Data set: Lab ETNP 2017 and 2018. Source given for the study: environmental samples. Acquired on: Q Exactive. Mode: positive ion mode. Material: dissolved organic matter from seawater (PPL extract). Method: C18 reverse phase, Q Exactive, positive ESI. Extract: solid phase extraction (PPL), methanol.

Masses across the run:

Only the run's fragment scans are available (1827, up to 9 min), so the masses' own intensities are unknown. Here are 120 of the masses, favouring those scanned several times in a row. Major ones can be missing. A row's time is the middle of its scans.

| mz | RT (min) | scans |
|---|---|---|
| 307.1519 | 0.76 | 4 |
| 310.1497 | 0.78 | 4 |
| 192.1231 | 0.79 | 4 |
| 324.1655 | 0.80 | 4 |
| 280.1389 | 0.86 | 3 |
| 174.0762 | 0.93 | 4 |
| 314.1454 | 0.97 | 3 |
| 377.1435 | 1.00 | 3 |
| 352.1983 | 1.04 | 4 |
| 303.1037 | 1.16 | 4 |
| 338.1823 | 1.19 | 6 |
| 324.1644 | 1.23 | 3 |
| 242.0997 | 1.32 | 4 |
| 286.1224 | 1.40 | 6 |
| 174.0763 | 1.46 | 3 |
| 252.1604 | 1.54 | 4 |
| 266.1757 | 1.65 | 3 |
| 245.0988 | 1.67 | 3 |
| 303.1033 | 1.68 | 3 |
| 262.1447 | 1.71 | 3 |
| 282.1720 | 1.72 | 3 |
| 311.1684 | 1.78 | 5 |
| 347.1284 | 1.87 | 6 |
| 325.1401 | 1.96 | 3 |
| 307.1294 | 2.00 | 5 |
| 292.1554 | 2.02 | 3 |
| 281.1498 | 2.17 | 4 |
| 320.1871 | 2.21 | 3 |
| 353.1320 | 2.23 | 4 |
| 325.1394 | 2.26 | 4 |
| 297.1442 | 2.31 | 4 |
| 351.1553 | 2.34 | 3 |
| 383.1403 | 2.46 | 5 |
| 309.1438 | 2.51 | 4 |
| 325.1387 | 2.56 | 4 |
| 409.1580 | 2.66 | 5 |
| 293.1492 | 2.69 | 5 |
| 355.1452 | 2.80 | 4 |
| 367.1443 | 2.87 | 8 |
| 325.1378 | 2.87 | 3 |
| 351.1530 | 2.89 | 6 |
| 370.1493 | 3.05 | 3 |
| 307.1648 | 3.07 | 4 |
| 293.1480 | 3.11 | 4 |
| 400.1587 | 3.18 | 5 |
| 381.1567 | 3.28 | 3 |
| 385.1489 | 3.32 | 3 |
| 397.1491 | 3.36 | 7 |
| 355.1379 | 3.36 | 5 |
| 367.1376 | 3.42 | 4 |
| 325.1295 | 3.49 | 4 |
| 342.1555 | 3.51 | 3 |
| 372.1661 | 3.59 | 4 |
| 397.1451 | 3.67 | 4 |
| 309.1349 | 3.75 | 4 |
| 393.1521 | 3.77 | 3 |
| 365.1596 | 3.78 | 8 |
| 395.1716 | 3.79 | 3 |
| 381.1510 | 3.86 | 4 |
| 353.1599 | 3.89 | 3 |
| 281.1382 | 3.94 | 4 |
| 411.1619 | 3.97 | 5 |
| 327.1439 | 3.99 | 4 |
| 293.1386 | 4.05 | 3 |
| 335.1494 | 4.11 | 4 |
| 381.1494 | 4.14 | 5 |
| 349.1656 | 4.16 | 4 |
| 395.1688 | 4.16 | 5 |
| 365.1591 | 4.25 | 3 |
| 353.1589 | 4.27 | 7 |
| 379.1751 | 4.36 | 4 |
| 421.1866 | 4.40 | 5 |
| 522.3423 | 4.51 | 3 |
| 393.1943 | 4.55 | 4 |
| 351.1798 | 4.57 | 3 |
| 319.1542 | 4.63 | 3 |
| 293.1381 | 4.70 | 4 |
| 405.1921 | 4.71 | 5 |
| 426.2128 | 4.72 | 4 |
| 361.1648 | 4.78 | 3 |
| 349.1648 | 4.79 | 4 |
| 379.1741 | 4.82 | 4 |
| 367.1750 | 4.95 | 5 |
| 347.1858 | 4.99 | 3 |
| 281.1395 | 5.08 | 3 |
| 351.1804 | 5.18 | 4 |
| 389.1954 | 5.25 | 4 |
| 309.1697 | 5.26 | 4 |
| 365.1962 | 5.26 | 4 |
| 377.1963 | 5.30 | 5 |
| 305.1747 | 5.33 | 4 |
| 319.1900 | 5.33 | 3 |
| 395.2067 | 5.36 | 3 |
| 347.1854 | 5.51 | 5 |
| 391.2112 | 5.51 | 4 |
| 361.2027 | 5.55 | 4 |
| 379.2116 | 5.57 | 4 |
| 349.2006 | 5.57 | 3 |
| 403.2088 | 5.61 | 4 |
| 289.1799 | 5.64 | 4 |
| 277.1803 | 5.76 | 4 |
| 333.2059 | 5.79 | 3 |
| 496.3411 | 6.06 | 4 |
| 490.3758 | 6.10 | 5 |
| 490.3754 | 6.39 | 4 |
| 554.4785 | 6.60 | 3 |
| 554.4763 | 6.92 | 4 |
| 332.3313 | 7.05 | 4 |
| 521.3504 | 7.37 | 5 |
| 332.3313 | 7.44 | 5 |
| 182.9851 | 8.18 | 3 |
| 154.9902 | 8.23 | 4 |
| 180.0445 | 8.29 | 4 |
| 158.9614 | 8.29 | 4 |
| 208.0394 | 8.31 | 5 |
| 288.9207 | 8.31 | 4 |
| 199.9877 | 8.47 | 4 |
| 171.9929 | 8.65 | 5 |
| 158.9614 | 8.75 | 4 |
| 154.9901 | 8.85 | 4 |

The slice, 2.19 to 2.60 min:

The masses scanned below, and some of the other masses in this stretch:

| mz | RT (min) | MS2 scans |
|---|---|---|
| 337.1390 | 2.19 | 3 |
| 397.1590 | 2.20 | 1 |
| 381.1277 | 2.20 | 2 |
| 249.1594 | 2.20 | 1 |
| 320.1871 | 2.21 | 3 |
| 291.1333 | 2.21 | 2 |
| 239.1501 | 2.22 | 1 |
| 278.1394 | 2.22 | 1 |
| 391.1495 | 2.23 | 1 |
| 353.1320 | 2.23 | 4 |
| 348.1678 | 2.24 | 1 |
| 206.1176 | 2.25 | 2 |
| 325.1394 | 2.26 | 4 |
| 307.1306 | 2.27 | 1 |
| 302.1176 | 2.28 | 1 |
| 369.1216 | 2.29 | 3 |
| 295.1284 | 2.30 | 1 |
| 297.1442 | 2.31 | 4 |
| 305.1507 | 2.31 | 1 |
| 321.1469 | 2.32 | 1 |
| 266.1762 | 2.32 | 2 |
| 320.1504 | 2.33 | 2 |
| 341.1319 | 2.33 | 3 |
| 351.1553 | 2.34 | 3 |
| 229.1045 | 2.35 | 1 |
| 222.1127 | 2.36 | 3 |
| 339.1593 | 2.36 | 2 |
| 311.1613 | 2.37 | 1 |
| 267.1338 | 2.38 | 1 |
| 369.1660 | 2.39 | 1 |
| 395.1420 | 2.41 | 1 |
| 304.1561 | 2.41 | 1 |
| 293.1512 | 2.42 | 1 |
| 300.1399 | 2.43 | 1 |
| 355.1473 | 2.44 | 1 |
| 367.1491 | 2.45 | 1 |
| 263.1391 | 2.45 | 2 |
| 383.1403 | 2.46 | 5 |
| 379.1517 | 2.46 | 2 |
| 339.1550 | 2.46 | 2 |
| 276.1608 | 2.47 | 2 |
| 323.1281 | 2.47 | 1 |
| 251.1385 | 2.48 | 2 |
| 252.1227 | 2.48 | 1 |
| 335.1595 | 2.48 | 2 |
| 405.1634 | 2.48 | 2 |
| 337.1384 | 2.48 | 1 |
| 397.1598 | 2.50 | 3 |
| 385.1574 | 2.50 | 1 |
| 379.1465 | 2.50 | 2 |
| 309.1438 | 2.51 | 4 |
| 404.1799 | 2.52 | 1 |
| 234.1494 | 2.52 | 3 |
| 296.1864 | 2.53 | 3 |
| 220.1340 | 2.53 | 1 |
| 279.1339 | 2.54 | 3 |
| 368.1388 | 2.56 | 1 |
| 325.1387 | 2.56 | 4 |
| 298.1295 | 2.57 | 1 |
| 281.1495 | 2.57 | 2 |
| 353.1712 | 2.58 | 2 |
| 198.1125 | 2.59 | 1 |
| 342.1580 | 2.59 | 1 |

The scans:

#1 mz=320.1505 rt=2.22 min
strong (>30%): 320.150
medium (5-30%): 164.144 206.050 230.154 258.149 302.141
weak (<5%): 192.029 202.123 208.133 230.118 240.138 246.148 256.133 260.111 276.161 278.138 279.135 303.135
Best ion formula, uncertain: C17H22NO5+.
Peak assignments: 164.144 C11H18N+ loss of C6H4O5; 192.029 C9H6NO4+ loss of C8H16O; 202.123 C13H16NO+ loss of C4H6O4; 208.133 C12H18NO2+ loss of C5H4O3; 230.118 C14H16NO2+ loss of C3H6O3; 230.154 C15H20NO+ loss of C2H2O4; 240.138 C16H18NO+ loss of CH4O4; 246.148 C15H20NO2+ loss of C2H2O3; 256.133 C16H18NO2+ loss of CH2O2 + H2O; 258.149 C16H20NO2+ loss of CH2O3; 278.138 C15H20NO4+ loss of C2H2O; 320.150 C17H22NO5+ (precursor)

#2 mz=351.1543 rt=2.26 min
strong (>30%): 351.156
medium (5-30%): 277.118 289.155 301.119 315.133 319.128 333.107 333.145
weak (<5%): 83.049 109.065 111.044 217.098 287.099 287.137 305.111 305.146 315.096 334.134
Best ion formula, uncertain: C17H23N2O6+.
Peak assignments: 83.049 C5H7O+; 109.065 C7H9O+; 111.044 C6H7O2+; 217.098 C12H13N2O2+ loss of C5H10O4; 277.118 C14H17N2O4+ loss of C3H6O2; 287.137 C13H21NO6+•; 289.155 C16H21N2O3+ loss of CH2O3; 301.119 C16H17N2O4+; 315.133 C17H19N2O4+ loss of 2 H2O; 333.145 C17H21N2O5+ loss of H2O; 351.156 C17H23N2O6+ (precursor)

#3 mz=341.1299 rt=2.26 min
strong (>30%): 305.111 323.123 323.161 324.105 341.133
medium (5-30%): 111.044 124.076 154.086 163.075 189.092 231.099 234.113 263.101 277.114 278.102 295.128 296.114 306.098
Reads as metal adduct ion.

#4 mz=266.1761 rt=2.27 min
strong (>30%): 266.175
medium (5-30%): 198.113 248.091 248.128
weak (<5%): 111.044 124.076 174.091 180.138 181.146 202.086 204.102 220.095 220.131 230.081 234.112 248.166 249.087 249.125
Best ion formula, uncertain: C15H24NO3+.

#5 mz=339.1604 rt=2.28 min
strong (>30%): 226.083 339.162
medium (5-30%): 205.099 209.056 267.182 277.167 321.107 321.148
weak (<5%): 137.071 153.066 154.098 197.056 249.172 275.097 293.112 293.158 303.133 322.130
Fragments with one fitting formula: 154.098 C7H12N3O+, 137.071 C7H9N2O+.

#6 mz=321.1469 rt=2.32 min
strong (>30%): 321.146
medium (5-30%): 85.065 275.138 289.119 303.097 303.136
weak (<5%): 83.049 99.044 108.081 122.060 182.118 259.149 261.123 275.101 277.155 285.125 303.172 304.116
Losses from the precursor: H2O to 303.136, 2 H2O to 285.125. Fragments with one fitting formula: 122.060 C7H8NO+, 108.081 C7H10N+, 99.044 C5H7O2+, 85.065 C5H9O+, 83.049 C5H7O+.

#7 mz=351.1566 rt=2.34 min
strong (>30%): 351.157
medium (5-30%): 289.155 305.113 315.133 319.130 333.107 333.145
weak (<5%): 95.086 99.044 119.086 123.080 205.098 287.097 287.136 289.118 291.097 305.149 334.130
Ion C17H23N2O6+, likely [M+H]+ of C17H22N2O6; structure open.
Peak assignments: 95.086 C7H11+; 99.044 C5H7O2+; 119.086 C9H11+; 123.080 C8H11O+; 205.098 C11H13N2O2+ loss of C6H10O4; 287.136 C13H21NO6+•; 289.118 C15H17N2O4+ loss of C2H6O2; 289.155 C16H21N2O3+ loss of CH2O3; 291.097 C14H15N2O5+ loss of C3H8O; 305.113 C15H17N2O5+ loss of C2H6O; 305.149 C16H21N2O4+ loss of CH2O2; 315.133 C17H19N2O4+ loss of 2 H2O; 319.130 C16H19N2O5+ loss of CH4O; 333.145 C17H21N2O5+ loss of H2O; 334.130 C17H20NO6+ loss of NH3; 351.157 C17H23N2O6+ (precursor)

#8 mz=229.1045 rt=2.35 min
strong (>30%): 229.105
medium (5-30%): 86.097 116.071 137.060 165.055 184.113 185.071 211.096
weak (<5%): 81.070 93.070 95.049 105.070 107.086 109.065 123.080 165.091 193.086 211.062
Fragments with one fitting formula: 105.070 C8H9+, 93.070 C7H9+, 86.097 C5H12N+. Possible markers: 86.097 (leucine or isoleucine immonium).

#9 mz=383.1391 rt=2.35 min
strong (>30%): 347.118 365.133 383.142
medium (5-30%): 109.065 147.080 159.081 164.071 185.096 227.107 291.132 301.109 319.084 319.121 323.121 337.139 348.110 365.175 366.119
Likely calcium adduct ion: CaC12H29N3O6S+. This scan alone may not settle the call.

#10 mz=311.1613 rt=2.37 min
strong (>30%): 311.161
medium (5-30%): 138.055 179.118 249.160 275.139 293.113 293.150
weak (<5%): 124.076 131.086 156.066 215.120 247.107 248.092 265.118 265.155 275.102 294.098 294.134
Best ion formula, uncertain: C15H23N2O5+.
Peak assignments: 124.076 C7H10NO+ loss of C8H13NO4; 131.086 C10H11+ loss of C5H12N2O5; 138.055 C7H8NO2+ loss of C8H15NO3; 156.066 C7H10NO3+ loss of C8H13NO2; 179.118 C10H15N2O+ loss of C5H8O4; 247.107 C13H15N2O3+; 248.092 C13H14NO4+; 249.160 C14H21N2O2+ loss of CH2O3; 265.118 C13H17N2O4+ loss of C2H6O; 265.155 C14H21N2O3+ loss of CH2O2; 275.139 C15H19N2O3+ loss of 2 H2O; 293.150 C15H21N2O4+ loss of H2O; 294.134 C15H20NO5+ loss of NH3; 311.161 C15H23N2O5+ (precursor)

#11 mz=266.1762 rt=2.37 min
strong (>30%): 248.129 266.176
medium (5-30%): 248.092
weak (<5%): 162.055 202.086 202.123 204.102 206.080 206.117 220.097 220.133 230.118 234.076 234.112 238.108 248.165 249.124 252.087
Best ion formula, uncertain: C15H24NO3+.

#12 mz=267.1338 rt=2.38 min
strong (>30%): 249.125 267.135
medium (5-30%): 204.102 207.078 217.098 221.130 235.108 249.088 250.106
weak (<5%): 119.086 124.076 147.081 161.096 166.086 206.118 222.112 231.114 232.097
Composition C13H19N2O4+; not identified further.
Peak assignments: 119.086 C9H11+ loss of C4H8N2O4; 124.076 C7H10NO+ loss of C6H9NO3; 147.081 C10H11O+ loss of C3H8N2O3; 161.096 C11H13O+ loss of C2H6N2O3; 166.086 C9H12NO2+ loss of C4H7NO2; 204.102 C12H14NO2+ loss of CH5NO2; 206.118 C12H16NO2+ loss of CH3NO2; 217.098 C12H13N2O2+; 222.112 C12H16NO3+ loss of CH3NO; 231.114 C13H15N2O2+ loss of 2 H2O; 232.097 C13H14NO3+ loss of H2O + NH3; 235.108 C12H15N2O3+ loss of CH4O; 250.106 C13H16NO4+ loss of NH3; 267.135 C13H19N2O4+ (precursor)

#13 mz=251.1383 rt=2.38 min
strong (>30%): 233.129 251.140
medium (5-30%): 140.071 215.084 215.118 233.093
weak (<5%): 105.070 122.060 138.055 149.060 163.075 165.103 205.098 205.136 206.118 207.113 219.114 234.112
Ion C13H19N2O3+, likely [M+H]+ of C13H18N2O3; structure open.
Peak assignments: 105.070 C8H9+ loss of C5H10N2O3; 122.060 C7H8NO+ loss of C6H11NO2; 138.055 C7H8NO2+ loss of C6H11NO; 140.071 C7H10NO2+ loss of C6H9NO; 149.060 C9H9O2+ loss of C4H10N2O; 163.075 C10H11O2+ loss of C3H8N2O; 165.103 C9H13N2O+ loss of C4H6O2; 205.098 C11H13N2O2+ loss of C2H6O; 206.118 C12H16NO2+ loss of CH3NO; 207.113 C11H15N2O2+ loss of C2H4O; 215.118 C13H15N2O+ loss of 2 H2O; 233.129 C13H17N2O2+ loss of H2O; 234.112 C13H16NO3+ loss of NH3; 251.140 C13H19N2O3+ (precursor)

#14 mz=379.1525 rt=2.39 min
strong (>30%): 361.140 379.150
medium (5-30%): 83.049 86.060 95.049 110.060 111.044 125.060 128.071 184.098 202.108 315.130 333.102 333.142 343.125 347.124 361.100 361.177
Fragments with one fitting formula: 128.071 C6H10NO2+, 125.060 C7H9O2+, 111.044 C6H7O2+, 110.060 C6H8NO+, 95.049 C6H7O+, 86.060 C4H8NO+, 83.049 C5H7O+.

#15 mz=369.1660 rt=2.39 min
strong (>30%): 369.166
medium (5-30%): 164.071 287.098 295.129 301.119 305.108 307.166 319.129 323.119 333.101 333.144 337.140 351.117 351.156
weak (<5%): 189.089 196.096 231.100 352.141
Best ion formula, uncertain: C17H25N2O7+. Another ion of the same compound would help confirm this.
Peak assignments: 164.071 C9H10NO2+; 196.096 C10H14NO3+ loss of C7H11NO4; 295.129 C14H19N2O5+ loss of C3H6O2; 301.119 C16H17N2O4+; 307.166 C16H23N2O4+ loss of CH2O3; 319.129 C16H19N2O5+; 333.144 C17H21N2O5+ loss of 2 H2O; 337.140 C16H21N2O6+ loss of CH4O; 351.156 C17H23N2O6+ loss of H2O; 369.166 C17H25N2O7+ (precursor)

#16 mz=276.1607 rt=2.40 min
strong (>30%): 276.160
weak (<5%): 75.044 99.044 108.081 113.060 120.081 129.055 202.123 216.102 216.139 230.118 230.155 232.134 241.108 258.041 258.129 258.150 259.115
Composition C16H22NO3+; not identified further.
Peak assignments: 75.044 C3H7O2+; 99.044 C5H7O2+ loss of C11H15NO; 108.081 C7H10N+ loss of C9H12O3; 113.060 C6H9O2+ loss of C10H13NO; 120.081 C8H10N+ loss of C8H12O3; 129.055 C6H9O3+ loss of C10H13N; 202.123 C13H16NO+ loss of C3H6O2; 216.102 C13H14NO2+ loss of C3H8O; 216.139 C14H18NO+ loss of C2H4O2; 230.118 C14H16NO2+ loss of C2H6O; 276.160 C16H22NO3+ (precursor)
Structure candidates for C16H21NO3 [M+H]+, most likely first: Annotine, CC12CC34C5CCCN3CC=CC4(O)C1CC5OC2=O, p=0.09; O=C1CC2=C(CCCN3CCC4=CCC(O)CC423)CO1, p=0.04; something else, p=0.87

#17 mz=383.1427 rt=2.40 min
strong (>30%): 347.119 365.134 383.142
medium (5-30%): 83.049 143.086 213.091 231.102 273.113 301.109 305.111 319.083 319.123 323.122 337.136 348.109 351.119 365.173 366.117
Losses from the precursor: NH3 to 366.117, C2H4O2 to 323.122. Fragments with one fitting formula: 143.086 C11H11+, 83.049 C5H7O+.

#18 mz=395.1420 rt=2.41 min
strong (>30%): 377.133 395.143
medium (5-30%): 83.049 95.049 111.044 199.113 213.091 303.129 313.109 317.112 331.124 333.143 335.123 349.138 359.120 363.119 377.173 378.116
Losses from the precursor: NH3 to 378.116, 2 H2O to 359.120, CH2O2 to 349.138. Fragments with one fitting formula: 111.044 C6H7O2+, 95.049 C6H7O+, 83.049 C5H7O+.

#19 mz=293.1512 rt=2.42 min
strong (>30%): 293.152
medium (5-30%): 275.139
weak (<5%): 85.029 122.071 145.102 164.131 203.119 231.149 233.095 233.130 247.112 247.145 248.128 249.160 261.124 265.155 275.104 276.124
Losses from the precursor: CH4O to 261.124, CH2O2 to 247.145. Fragments with one fitting formula: 122.071 C6H8N3+, 85.029 C4H5O2+.

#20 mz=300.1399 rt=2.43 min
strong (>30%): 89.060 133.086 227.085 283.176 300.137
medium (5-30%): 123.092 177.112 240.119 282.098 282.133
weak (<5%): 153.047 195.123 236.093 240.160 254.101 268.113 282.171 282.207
Fragments with one fitting formula: 89.060 C4H9O2+. Possible markers: 89.060 (polyethylene glycol unit).

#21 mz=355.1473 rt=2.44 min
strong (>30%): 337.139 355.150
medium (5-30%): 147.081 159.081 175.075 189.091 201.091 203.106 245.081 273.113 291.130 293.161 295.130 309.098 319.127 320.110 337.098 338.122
Losses from the precursor: NH3 to 338.122, H2O + NH3 to 320.110, 2 H2O to 319.127.

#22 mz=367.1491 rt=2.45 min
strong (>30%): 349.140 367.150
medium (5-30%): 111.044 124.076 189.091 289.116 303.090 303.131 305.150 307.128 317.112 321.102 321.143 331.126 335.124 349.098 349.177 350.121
Best ion formula, uncertain: C17H23N2O7+. This scan alone may not settle the call.
Peak assignments: 111.044 C6H7O2+; 124.076 C7H10NO+; 189.091 C12H13O2+ loss of C5H10N2O5; 289.116 C12H19NO7+•; 303.131 C13H21NO7+•; 305.150 C16H21N2O4+ loss of CH2O3; 307.128 C15H19N2O5+ loss of C2H4O2; 317.112 C16H17N2O5+; 335.124 C16H19N2O6+ loss of CH4O; 349.140 C17H21N2O6+ loss of H2O; 367.150 C17H23N2O7+ (precursor)

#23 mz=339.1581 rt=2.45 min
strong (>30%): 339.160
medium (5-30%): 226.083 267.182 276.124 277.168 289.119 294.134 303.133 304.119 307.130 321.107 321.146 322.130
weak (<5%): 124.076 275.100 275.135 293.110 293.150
Fragments with one fitting formula: 124.076 C7H10NO+.

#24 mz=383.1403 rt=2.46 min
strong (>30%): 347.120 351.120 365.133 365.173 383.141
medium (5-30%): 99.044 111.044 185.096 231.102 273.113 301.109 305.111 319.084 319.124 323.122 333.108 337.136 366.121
Likely calcium adduct ion: CaC12H29N3O6S+. This scan alone may not settle the call.

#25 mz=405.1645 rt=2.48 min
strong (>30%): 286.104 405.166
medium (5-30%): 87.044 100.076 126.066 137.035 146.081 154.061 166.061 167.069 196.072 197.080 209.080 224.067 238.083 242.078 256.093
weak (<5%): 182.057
Fragments with one fitting formula: 154.061 C6H8N3O2+, 146.081 C6H12NO3+, 126.066 C5H8N3O+, 100.076 C5H10NO+, 87.044 C4H7O2+.

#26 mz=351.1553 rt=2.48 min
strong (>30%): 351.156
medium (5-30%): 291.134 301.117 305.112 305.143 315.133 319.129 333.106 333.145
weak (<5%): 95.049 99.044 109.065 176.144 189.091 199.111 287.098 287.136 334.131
Best ion formula, uncertain: C17H23N2O6+.
Peak assignments: 95.049 C6H7O+; 99.044 C5H7O2+; 109.065 C7H9O+; 176.144 C12H18N+ loss of C5H5NO6; 189.091 C12H13O2+ loss of C5H10N2O4; 199.111 C14H15O+ loss of C3H8N2O5; 287.136 C13H21NO6+•; 291.134 C15H19N2O4+ loss of C2H4O2; 301.117 C16H17N2O4+; 305.112 C15H17N2O5+ loss of C2H6O; 315.133 C17H19N2O4+ loss of 2 H2O; 319.129 C16H19N2O5+ loss of CH4O; 333.145 C17H21N2O5+ loss of H2O; 351.156 C17H23N2O6+ (precursor)

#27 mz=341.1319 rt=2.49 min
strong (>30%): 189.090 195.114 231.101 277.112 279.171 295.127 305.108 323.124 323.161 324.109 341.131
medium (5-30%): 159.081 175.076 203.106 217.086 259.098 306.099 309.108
Reads as metal adduct ion.

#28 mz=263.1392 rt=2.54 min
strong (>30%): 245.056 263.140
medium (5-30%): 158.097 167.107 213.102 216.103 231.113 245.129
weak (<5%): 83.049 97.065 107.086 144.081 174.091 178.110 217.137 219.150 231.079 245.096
Composition C14H19N2O3+; not identified further.
Peak assignments: 83.049 C5H7O+ loss of C9H12N2O2; 97.065 C6H9O+ loss of C8H10N2O2; 107.086 C8H11+ loss of C6H8N2O3; 144.081 C10H10N+ loss of C4H9NO3; 158.097 C11H12N+ loss of C3H7NO3; 167.107 C10H15O2+ loss of C4H4N2O; 174.091 C11H12NO+ loss of C3H7NO2; 178.110 C10H14N2O+•; 213.102 C13H13N2O+; 216.103 C13H14NO2+ loss of CH5NO; 219.150 C13H19N2O+ loss of CO2; 231.113 C13H15N2O2+ loss of CH4O; 245.129 C14H17N2O2+ loss of H2O; 263.140 C14H19N2O3+ (precursor)

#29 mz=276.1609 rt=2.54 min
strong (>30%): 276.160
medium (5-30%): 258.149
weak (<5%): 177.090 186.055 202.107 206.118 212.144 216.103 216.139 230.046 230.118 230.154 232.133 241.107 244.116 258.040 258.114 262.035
Ion C16H22NO3+, likely [M+H]+ of C16H21NO3; structure open.
Peak assignments: 177.090 C11H13O2+ loss of C5H9NO; 206.118 C12H16NO2+ loss of C4H6O; 212.144 C15H18N+ loss of CH2O2 + H2O; 216.139 C14H18NO+ loss of C2H4O2; 230.118 C14H16NO2+ loss of C2H6O; 230.154 C15H20NO+ loss of CH2O2; 232.133 C14H18NO2+ loss of C2H4O; 258.149 C16H20NO2+ loss of H2O; 276.160 C16H22NO3+ (precursor)

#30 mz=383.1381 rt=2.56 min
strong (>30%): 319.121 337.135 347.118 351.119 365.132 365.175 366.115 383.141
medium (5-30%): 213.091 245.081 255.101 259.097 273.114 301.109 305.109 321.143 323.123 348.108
Likely calcium adduct ion: CaC12H29N3O6S+. This scan alone may not settle the call.

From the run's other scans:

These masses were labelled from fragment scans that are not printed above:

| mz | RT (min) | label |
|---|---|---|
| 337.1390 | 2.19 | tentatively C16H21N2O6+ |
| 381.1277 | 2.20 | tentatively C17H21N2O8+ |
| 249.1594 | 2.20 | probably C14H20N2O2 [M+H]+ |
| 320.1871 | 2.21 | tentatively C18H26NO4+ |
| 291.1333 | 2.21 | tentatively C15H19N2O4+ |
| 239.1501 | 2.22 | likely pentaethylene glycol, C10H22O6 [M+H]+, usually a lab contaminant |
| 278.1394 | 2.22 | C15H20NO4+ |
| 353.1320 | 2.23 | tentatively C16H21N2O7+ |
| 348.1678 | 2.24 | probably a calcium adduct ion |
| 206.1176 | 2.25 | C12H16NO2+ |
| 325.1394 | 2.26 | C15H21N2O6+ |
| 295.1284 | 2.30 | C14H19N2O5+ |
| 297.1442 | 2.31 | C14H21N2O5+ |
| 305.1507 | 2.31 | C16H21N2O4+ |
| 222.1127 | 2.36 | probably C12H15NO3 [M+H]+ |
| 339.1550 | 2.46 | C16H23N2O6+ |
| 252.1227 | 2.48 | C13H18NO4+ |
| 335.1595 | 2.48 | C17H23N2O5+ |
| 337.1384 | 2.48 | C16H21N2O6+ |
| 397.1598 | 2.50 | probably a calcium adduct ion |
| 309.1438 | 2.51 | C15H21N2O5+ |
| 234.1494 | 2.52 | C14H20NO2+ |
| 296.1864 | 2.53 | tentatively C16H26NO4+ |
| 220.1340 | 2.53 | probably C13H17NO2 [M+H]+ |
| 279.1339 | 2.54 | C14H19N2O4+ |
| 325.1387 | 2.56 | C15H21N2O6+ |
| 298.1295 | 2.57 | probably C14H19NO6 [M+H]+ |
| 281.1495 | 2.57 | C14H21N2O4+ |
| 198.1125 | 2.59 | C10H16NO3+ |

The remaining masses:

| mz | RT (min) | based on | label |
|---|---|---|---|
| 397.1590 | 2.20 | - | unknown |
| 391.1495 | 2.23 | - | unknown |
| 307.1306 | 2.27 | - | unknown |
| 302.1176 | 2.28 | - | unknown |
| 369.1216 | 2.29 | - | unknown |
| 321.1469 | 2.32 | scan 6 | unknown |
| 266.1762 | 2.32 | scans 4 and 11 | tentatively C15H24NO3+ |
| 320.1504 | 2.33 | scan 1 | tentatively C17H22NO5+ |
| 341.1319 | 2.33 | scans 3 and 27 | probably a metal adduct ion |
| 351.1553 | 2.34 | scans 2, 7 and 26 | probably C17H22N2O6 [M+H]+ |
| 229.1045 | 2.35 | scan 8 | unknown |
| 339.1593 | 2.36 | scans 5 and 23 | unknown |
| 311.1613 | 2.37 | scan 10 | tentatively C15H23N2O5+ |
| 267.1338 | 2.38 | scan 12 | C13H19N2O4+ |
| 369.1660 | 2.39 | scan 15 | tentatively C17H25N2O7+ |
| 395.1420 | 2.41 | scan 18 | unknown |
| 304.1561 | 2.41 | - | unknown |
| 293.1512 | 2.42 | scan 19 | unknown |
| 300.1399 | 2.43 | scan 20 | unknown |
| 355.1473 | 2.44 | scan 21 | unknown |
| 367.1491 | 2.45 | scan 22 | tentatively C17H23N2O7+ |
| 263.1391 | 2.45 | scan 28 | C14H19N2O3+ |
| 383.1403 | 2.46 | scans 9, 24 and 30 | probably a calcium adduct ion |
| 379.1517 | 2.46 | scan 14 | unknown |
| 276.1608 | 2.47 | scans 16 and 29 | probably C16H21NO3 [M+H]+ |
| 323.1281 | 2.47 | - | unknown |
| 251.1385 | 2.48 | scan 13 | probably C13H18N2O3 [M+H]+ |
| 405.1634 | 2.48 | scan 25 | unknown |
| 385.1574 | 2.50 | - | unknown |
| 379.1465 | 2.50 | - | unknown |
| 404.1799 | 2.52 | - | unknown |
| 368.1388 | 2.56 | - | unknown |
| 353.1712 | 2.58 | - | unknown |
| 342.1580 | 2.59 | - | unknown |